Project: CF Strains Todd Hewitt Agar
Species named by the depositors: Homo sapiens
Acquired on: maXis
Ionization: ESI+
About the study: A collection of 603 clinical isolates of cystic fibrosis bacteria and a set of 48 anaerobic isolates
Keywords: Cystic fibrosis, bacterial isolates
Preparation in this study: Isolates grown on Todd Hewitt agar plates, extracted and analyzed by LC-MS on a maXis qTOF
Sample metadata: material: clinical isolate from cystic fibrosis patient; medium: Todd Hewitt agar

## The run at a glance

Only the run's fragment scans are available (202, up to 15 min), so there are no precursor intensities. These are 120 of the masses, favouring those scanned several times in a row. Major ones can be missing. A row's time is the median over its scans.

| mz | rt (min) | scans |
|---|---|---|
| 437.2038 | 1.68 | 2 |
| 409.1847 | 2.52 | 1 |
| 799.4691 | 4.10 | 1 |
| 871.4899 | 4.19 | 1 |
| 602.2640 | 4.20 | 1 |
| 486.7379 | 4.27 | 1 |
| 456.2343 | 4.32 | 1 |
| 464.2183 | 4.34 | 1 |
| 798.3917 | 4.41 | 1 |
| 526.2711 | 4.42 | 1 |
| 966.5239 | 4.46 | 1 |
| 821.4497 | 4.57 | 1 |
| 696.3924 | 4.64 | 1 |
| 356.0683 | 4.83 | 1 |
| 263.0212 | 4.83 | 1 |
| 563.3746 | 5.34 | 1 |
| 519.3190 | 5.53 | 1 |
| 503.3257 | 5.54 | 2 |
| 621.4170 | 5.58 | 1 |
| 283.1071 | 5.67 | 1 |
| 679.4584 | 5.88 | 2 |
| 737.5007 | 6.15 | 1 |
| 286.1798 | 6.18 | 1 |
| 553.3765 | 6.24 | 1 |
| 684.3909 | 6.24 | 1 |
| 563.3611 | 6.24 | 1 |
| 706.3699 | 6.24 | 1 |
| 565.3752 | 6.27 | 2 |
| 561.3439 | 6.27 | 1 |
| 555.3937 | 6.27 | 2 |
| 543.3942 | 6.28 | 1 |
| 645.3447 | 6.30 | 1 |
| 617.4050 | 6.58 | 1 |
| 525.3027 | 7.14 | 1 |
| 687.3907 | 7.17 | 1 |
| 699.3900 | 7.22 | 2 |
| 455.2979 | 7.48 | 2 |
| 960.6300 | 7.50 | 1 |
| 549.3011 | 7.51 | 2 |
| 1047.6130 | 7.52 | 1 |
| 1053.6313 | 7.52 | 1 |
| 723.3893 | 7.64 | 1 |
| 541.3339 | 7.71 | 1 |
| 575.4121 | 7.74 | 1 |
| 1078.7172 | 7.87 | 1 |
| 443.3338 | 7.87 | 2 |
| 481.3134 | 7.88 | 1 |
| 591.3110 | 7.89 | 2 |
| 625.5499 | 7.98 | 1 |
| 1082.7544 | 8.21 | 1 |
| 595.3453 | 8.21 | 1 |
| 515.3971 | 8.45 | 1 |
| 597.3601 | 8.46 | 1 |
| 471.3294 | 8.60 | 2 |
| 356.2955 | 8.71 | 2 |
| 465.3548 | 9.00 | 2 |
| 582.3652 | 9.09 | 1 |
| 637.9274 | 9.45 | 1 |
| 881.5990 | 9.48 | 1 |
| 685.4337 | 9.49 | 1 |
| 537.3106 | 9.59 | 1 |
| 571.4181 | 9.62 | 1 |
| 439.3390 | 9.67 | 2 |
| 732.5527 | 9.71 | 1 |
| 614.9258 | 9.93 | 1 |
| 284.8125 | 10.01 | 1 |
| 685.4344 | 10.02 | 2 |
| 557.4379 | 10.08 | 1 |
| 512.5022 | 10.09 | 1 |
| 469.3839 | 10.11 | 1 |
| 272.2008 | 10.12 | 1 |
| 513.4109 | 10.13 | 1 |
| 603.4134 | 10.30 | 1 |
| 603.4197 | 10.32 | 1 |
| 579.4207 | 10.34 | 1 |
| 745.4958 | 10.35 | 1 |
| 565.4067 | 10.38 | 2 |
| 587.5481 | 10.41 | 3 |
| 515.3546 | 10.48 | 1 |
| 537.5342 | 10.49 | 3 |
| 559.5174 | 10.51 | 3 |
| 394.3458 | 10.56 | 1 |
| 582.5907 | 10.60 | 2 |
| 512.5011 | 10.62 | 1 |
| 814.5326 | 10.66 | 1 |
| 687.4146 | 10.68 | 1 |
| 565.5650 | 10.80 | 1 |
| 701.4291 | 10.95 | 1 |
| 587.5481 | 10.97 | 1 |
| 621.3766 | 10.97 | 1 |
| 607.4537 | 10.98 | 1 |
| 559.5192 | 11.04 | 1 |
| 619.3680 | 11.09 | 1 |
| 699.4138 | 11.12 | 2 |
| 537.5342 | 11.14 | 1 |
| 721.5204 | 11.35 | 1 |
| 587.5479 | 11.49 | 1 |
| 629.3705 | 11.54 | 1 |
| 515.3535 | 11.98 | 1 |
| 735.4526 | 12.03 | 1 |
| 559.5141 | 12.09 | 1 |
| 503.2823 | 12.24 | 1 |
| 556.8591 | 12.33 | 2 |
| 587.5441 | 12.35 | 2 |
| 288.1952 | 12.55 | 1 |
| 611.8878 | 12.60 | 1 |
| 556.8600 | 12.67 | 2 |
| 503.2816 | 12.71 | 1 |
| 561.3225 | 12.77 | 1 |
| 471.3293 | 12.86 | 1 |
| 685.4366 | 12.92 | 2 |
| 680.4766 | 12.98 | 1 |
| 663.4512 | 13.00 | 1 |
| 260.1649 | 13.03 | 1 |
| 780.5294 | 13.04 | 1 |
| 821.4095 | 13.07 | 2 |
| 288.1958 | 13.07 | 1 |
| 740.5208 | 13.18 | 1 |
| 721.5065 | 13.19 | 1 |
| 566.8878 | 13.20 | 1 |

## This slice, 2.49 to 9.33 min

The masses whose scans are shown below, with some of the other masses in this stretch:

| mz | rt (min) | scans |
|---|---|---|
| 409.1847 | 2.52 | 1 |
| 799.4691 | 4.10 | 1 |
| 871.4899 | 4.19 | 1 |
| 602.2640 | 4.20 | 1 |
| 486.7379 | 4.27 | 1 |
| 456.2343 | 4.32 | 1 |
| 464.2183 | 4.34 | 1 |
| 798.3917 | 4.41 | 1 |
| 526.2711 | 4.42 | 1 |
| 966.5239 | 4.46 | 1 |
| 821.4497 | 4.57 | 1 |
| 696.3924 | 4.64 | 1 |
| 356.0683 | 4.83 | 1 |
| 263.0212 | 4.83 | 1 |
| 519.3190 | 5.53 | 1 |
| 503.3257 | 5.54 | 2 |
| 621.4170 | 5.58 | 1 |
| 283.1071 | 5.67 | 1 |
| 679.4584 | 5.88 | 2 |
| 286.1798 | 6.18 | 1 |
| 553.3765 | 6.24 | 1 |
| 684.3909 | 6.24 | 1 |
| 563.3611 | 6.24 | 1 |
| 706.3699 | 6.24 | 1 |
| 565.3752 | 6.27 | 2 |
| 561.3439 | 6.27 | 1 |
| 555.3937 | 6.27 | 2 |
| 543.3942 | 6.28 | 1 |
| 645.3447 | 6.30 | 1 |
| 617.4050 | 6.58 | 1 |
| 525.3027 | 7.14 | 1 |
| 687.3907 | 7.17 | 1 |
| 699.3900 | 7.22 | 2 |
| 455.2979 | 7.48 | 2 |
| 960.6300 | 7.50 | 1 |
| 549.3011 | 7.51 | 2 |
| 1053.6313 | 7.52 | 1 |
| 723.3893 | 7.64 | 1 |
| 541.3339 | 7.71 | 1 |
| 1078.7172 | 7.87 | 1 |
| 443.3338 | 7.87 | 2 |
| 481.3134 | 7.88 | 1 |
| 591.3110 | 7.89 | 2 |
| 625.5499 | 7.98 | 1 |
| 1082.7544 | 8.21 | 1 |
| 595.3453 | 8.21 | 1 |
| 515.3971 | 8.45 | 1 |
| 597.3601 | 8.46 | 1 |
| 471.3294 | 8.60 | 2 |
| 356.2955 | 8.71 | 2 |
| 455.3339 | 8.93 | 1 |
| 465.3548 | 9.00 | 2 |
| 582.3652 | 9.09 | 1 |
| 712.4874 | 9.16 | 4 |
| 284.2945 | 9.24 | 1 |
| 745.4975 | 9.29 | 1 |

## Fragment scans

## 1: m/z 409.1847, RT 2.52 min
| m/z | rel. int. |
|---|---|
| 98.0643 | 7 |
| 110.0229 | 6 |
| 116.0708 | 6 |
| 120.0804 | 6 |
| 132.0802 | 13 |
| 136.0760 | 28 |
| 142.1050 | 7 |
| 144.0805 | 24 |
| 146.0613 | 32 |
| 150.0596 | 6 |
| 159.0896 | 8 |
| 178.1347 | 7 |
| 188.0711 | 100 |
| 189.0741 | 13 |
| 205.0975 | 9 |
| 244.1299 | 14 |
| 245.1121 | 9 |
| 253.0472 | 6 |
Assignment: C22H25N4O4+; most likely C22H24N4O4 as [M+H]+. No structure assigned. A better scan would help confirm this.

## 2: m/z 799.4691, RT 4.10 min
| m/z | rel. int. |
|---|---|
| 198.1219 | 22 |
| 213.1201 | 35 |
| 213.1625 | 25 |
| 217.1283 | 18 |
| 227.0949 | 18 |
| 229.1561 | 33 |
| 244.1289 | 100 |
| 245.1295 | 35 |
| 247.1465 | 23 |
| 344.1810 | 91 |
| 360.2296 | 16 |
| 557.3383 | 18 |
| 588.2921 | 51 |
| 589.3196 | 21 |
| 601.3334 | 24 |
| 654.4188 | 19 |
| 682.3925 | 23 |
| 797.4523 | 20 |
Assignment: Formula: undetermined. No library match.

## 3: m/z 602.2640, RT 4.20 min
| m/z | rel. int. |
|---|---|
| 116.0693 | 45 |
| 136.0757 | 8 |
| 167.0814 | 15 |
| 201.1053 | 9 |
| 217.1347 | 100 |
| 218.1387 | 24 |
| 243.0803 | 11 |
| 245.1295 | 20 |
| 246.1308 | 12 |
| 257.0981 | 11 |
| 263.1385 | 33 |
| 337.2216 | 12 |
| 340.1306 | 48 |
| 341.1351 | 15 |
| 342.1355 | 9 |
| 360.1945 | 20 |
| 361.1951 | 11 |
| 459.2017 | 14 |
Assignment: C29H40N5O7S+; most likely C29H39N5O7S as [M+H]+. No structure assigned. A better scan would help confirm this.
Possible structures for C29H39N5O7S [M+H]+ (probability): CSCCC(NC(=O)C1CCC(=O)N1)C(=O)N1CCCC1C(=O)NC(Cc1ccccc1)C(=O)N1CCCC1C(=O)O (in silico) 0.20; something else 0.80

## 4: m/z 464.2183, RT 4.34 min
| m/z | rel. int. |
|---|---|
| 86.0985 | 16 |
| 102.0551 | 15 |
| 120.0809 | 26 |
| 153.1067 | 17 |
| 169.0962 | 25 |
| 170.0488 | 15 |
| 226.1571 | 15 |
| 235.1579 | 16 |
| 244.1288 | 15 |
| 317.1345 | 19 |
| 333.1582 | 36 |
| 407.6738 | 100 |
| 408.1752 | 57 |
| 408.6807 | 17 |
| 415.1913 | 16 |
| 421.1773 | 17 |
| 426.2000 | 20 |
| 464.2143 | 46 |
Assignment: Small ions: 120.0809 C8H10N+, 102.0551 C4H8NO2+. Possible markers: 120.0809 (phenylalanine immonium). Formula: undetermined. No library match.

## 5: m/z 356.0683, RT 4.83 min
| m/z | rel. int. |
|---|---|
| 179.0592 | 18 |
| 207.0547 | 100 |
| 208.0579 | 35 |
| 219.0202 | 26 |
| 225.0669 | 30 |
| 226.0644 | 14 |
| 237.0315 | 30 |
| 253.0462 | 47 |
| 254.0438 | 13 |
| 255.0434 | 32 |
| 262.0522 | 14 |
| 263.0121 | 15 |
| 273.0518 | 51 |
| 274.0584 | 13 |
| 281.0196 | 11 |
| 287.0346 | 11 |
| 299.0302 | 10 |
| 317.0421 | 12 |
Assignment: Peaks explained: 263.0121 C11H7N2O4S+, 237.0315 C10H9N2O3S+, 225.0669 C13H9N2O2+, 219.0202 C10H7N2O2S+, 207.0547 C13H7N2O+, 179.0592 C12H7N2+. Best ion formula, uncertain: C17H14N3O4S+.
Possible structures for C17H13N3O4S [M+H]+ (probability): O=C(O)CNC(=O)CSC(=O)c1cccc2nc3ccccc3nc12 (in silico) 0.20; something else 0.80

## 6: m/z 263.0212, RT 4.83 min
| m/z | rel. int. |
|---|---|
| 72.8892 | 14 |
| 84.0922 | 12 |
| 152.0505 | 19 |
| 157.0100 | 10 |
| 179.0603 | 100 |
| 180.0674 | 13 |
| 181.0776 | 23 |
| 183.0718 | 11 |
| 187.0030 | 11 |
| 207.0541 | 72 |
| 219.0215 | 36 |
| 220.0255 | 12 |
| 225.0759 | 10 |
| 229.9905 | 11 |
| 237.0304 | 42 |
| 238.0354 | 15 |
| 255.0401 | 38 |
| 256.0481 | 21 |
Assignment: Composition C13H8KN2O2+; not identified further. Another ion of the same compound would help confirm this.

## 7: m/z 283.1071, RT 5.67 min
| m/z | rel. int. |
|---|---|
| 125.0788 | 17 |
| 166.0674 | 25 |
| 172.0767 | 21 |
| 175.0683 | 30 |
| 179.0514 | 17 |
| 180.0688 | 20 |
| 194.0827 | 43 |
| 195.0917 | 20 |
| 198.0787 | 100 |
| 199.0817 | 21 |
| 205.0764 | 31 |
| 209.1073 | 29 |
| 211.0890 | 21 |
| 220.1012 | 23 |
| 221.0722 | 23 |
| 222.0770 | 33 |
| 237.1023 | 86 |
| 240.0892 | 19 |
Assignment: Neutral losses: CH2O2 to 237.1023, C2H2O3 to 209.1073. Fragments: 237.1023 C15H13N2O+, 209.1073 C14H13N2+, 205.0764 C14H9N2+, 195.0917 C13H11N2+. C16H15N2O3+; most likely C16H14N2O3 as [M+H]+. No structure assigned.

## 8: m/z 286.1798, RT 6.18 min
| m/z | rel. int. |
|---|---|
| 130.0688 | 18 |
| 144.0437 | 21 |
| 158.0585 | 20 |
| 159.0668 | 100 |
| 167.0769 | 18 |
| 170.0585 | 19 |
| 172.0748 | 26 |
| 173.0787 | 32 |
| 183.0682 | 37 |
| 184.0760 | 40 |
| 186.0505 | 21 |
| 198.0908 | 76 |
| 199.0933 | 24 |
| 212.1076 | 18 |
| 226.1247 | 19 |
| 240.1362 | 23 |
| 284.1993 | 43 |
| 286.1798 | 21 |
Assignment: Neutral losses: C2H6O to 240.1362. Formula: undetermined. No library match.

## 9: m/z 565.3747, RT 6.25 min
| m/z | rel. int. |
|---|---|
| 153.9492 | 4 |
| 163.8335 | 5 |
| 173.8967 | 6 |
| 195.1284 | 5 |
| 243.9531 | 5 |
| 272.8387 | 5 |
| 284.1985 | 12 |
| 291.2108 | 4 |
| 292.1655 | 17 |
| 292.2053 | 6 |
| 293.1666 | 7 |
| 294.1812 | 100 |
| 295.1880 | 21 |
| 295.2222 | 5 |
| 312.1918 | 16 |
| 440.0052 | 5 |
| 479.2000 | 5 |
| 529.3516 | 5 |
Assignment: Best ion formula, uncertain: C36H50N2NaO2+. Another ion of the same compound would help confirm this.

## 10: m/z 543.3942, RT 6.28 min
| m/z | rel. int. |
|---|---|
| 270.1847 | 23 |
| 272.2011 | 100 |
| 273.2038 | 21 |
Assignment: Assigned ions: 272.2011 C18H26NO+, 270.1847 C18H24NO+. Best ion formula, uncertain: C36H51N2O2+.

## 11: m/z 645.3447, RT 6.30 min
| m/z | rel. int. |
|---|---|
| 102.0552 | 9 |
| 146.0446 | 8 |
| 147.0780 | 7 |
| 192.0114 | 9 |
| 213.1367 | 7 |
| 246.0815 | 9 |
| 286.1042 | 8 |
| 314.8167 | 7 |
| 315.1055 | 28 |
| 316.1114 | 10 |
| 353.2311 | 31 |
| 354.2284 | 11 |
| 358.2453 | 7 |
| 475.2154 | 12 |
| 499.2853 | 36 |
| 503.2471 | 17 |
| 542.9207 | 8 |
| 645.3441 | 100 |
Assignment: Neutral losses: C6H10O4 to 499.2853. Best ion formula, uncertain: C30H54NaO13+. A better scan would help confirm this.

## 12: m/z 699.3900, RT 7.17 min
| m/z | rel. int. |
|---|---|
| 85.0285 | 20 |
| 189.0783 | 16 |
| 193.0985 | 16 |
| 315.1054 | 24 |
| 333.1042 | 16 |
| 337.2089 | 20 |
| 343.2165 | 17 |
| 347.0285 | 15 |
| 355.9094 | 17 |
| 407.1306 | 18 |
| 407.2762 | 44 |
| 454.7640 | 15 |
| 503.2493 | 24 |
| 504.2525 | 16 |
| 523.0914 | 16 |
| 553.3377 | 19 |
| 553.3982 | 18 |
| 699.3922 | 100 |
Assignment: Small ions: 85.0285 C4H5O2+. Formula: undetermined. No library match.

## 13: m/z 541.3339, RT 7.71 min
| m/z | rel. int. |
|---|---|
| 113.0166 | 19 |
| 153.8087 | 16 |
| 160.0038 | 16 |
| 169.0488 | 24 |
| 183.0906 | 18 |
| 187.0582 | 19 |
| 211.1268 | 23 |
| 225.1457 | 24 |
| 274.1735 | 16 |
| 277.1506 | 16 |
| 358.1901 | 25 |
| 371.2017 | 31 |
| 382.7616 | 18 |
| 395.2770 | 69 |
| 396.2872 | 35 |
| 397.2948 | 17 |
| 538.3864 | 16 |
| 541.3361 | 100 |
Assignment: Neutral losses: C6H10O4 to 395.2770. Formula: undetermined. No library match.

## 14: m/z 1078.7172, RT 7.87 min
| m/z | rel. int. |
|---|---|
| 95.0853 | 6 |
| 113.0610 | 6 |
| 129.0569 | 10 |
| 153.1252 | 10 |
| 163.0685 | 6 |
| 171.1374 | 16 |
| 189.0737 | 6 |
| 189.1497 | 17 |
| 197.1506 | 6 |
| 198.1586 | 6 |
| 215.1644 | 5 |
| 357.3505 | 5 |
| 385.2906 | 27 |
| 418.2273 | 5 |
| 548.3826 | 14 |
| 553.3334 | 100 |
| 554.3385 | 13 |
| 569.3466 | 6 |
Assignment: Best ion formula, uncertain: C56H104NO18+. Another ion of the same compound would help confirm this. Much of the strong signal is not assigned to this ion.

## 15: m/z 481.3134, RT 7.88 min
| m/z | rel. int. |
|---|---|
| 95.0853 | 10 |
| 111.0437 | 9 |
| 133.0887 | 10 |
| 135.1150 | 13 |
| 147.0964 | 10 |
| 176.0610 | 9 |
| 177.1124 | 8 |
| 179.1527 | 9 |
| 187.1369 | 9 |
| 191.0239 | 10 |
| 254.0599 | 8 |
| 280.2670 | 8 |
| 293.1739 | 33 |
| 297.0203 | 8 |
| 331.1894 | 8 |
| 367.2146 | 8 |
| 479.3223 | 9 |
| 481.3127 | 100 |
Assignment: Small ions: 95.0853 C7H11+. Formula: undetermined. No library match.

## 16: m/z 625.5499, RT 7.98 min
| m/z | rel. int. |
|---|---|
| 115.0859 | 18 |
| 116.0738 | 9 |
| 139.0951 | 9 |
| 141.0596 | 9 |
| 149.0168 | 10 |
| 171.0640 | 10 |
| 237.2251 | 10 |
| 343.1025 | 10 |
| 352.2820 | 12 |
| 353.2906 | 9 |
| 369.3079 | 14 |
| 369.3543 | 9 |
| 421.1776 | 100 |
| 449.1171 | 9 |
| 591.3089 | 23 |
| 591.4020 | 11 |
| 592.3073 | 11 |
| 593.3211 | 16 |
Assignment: Assigned product ions: 369.3079 C21H41N2O3+, 352.2820 C21H38NO3+, 171.0640 C8H11O4+, 115.0859 C5H11N2O+. Best ion formula, uncertain: C37H73N2O5+. Much of the strong signal is not assigned to this ion.

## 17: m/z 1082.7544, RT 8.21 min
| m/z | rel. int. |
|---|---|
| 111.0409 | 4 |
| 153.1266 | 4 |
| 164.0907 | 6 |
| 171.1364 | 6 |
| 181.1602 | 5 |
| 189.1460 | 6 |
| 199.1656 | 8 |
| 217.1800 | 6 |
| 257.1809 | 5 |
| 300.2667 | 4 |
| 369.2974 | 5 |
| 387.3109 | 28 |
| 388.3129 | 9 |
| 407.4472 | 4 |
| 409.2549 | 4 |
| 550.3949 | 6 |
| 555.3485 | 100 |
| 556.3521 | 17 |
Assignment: Best ion formula, uncertain: C56H108NO18+. Another ion of the same compound would help confirm this. Much of the strong signal is not assigned to this ion.

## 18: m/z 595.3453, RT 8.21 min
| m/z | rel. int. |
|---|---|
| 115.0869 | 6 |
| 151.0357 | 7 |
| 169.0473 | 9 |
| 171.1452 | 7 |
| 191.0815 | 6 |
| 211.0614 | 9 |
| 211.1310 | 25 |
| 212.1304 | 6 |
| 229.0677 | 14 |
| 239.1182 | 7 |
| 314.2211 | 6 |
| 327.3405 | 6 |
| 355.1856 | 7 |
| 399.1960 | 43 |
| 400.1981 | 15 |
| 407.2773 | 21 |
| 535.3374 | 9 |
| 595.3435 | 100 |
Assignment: Small ions: 115.0869 C5H11N2O+. Formula: undetermined. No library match.

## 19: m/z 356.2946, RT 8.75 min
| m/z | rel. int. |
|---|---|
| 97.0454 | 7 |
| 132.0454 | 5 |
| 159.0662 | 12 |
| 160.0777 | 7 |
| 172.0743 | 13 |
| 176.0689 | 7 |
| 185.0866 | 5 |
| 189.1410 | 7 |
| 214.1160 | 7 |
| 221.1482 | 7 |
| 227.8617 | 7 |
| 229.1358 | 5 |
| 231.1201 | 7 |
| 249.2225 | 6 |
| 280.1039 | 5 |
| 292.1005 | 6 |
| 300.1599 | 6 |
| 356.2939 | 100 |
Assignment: Assigned product ions: 249.2225 C17H29O+, 172.0743 C11H10NO+. Best ion formula, uncertain: C24H38NO+.

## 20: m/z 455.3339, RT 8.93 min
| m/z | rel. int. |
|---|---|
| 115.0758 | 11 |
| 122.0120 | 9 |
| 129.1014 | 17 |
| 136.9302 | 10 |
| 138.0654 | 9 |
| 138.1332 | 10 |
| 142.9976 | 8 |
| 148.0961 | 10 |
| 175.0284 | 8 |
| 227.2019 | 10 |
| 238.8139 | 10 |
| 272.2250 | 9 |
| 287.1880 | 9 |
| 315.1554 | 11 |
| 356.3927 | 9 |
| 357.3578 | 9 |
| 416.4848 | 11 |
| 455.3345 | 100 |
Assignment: Neutral losses: H3PO4 to 357.3578. Small ions: 148.0961 C6H14NO3+, 142.9976 C5H3O5+, 115.0758 C6H11O2+. Formula: undetermined. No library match.

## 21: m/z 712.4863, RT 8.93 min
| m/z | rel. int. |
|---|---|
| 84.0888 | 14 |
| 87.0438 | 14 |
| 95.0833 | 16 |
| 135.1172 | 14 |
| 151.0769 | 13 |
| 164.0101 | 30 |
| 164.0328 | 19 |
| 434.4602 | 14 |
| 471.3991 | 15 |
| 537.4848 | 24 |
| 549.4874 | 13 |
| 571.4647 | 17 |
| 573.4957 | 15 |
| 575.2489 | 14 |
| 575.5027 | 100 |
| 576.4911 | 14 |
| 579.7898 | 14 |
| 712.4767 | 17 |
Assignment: Neutral losses: C2H8NO4P to 571.4647. Tentatively the lipid PE 34:4 (C39H70NO8P, [M+H]+). A better scan would help confirm this.

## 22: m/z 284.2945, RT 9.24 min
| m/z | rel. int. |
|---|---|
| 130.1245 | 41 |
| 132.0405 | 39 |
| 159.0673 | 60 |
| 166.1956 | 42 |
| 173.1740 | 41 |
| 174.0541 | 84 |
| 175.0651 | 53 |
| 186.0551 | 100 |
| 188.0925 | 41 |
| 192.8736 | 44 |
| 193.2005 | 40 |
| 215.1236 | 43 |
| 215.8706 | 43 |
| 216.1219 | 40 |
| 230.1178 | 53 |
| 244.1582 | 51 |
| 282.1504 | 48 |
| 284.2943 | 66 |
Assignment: Best ion formula, uncertain: C18H38NO+. Much of the strong signal is not assigned to this ion.

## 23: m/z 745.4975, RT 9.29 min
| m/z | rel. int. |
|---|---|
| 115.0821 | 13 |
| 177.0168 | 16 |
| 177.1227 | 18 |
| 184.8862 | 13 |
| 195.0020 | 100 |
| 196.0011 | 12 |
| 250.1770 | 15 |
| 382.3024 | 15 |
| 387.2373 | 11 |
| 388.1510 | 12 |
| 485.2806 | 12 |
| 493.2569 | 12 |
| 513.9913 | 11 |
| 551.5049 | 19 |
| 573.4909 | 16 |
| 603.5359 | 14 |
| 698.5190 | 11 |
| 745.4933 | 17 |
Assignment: Best ion formula, uncertain: C38H75NaO10P+.

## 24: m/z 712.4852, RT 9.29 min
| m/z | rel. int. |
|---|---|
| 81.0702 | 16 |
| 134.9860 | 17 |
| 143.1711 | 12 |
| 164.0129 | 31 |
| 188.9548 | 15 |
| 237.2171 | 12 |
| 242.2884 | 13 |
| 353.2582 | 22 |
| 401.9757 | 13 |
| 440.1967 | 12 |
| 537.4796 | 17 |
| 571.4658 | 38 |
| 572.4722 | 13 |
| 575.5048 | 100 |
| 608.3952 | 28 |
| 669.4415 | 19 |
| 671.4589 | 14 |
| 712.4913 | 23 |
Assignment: Neutral losses: C2H8NO4P to 571.4658. Tentatively the lipid PE 34:4 (C39H70NO8P, [M+H]+). A better scan would help confirm this.

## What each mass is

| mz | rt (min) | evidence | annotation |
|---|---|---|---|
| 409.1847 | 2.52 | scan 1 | probably C22H24N4O4 [M+H]+ |
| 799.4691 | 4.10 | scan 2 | no label |
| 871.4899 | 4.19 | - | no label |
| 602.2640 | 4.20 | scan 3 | probably C29H39N5O7S [M+H]+ |
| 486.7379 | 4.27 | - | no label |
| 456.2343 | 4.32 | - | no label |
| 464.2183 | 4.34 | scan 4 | no label |
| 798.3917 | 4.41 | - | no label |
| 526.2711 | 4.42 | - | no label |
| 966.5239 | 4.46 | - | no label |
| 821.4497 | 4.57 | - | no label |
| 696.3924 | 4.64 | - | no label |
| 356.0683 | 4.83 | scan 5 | tentatively C17H14N3O4S+ |
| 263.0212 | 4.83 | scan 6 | probably C13H8KN2O2+ |
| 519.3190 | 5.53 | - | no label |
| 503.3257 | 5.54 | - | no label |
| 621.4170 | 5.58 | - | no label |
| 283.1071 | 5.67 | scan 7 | probably C16H14N2O3 [M+H]+ |
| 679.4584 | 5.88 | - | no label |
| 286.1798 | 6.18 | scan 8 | no label |
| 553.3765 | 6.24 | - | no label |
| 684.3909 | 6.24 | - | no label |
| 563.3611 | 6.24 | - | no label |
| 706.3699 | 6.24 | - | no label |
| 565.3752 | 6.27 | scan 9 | tentatively C36H50N2NaO2+ |
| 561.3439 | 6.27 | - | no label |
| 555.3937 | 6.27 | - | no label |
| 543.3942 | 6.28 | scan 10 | tentatively C36H51N2O2+ |
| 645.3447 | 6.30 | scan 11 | tentatively C30H54NaO13+ |
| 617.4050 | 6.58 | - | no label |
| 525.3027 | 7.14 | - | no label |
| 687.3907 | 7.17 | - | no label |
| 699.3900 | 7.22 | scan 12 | no label |
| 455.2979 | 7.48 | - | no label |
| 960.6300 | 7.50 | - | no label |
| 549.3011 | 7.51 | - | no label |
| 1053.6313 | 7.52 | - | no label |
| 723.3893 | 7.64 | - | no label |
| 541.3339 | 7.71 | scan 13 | no label |
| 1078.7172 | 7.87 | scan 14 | tentatively C56H104NO18+ (the spectrum may be mixed) |
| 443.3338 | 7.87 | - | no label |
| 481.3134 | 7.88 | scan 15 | no label |
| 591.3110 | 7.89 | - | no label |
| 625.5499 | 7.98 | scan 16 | tentatively C37H73N2O5+ (the spectrum may be mixed) |
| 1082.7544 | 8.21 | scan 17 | tentatively C56H108NO18+ (the spectrum may be mixed) |
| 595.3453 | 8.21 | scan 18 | no label |
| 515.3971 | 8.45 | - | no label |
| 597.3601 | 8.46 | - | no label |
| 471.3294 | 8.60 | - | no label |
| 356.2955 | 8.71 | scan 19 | tentatively C24H38NO+ |
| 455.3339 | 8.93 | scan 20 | no label |
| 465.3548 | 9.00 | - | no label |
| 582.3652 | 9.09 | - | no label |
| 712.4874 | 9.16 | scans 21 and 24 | tentatively PE 34:4, C39H70NO8P [M+H]+ |
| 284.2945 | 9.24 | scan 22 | tentatively C18H38NO+ (the spectrum may be mixed) |
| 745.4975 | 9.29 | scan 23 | tentatively C38H75NaO10P+ |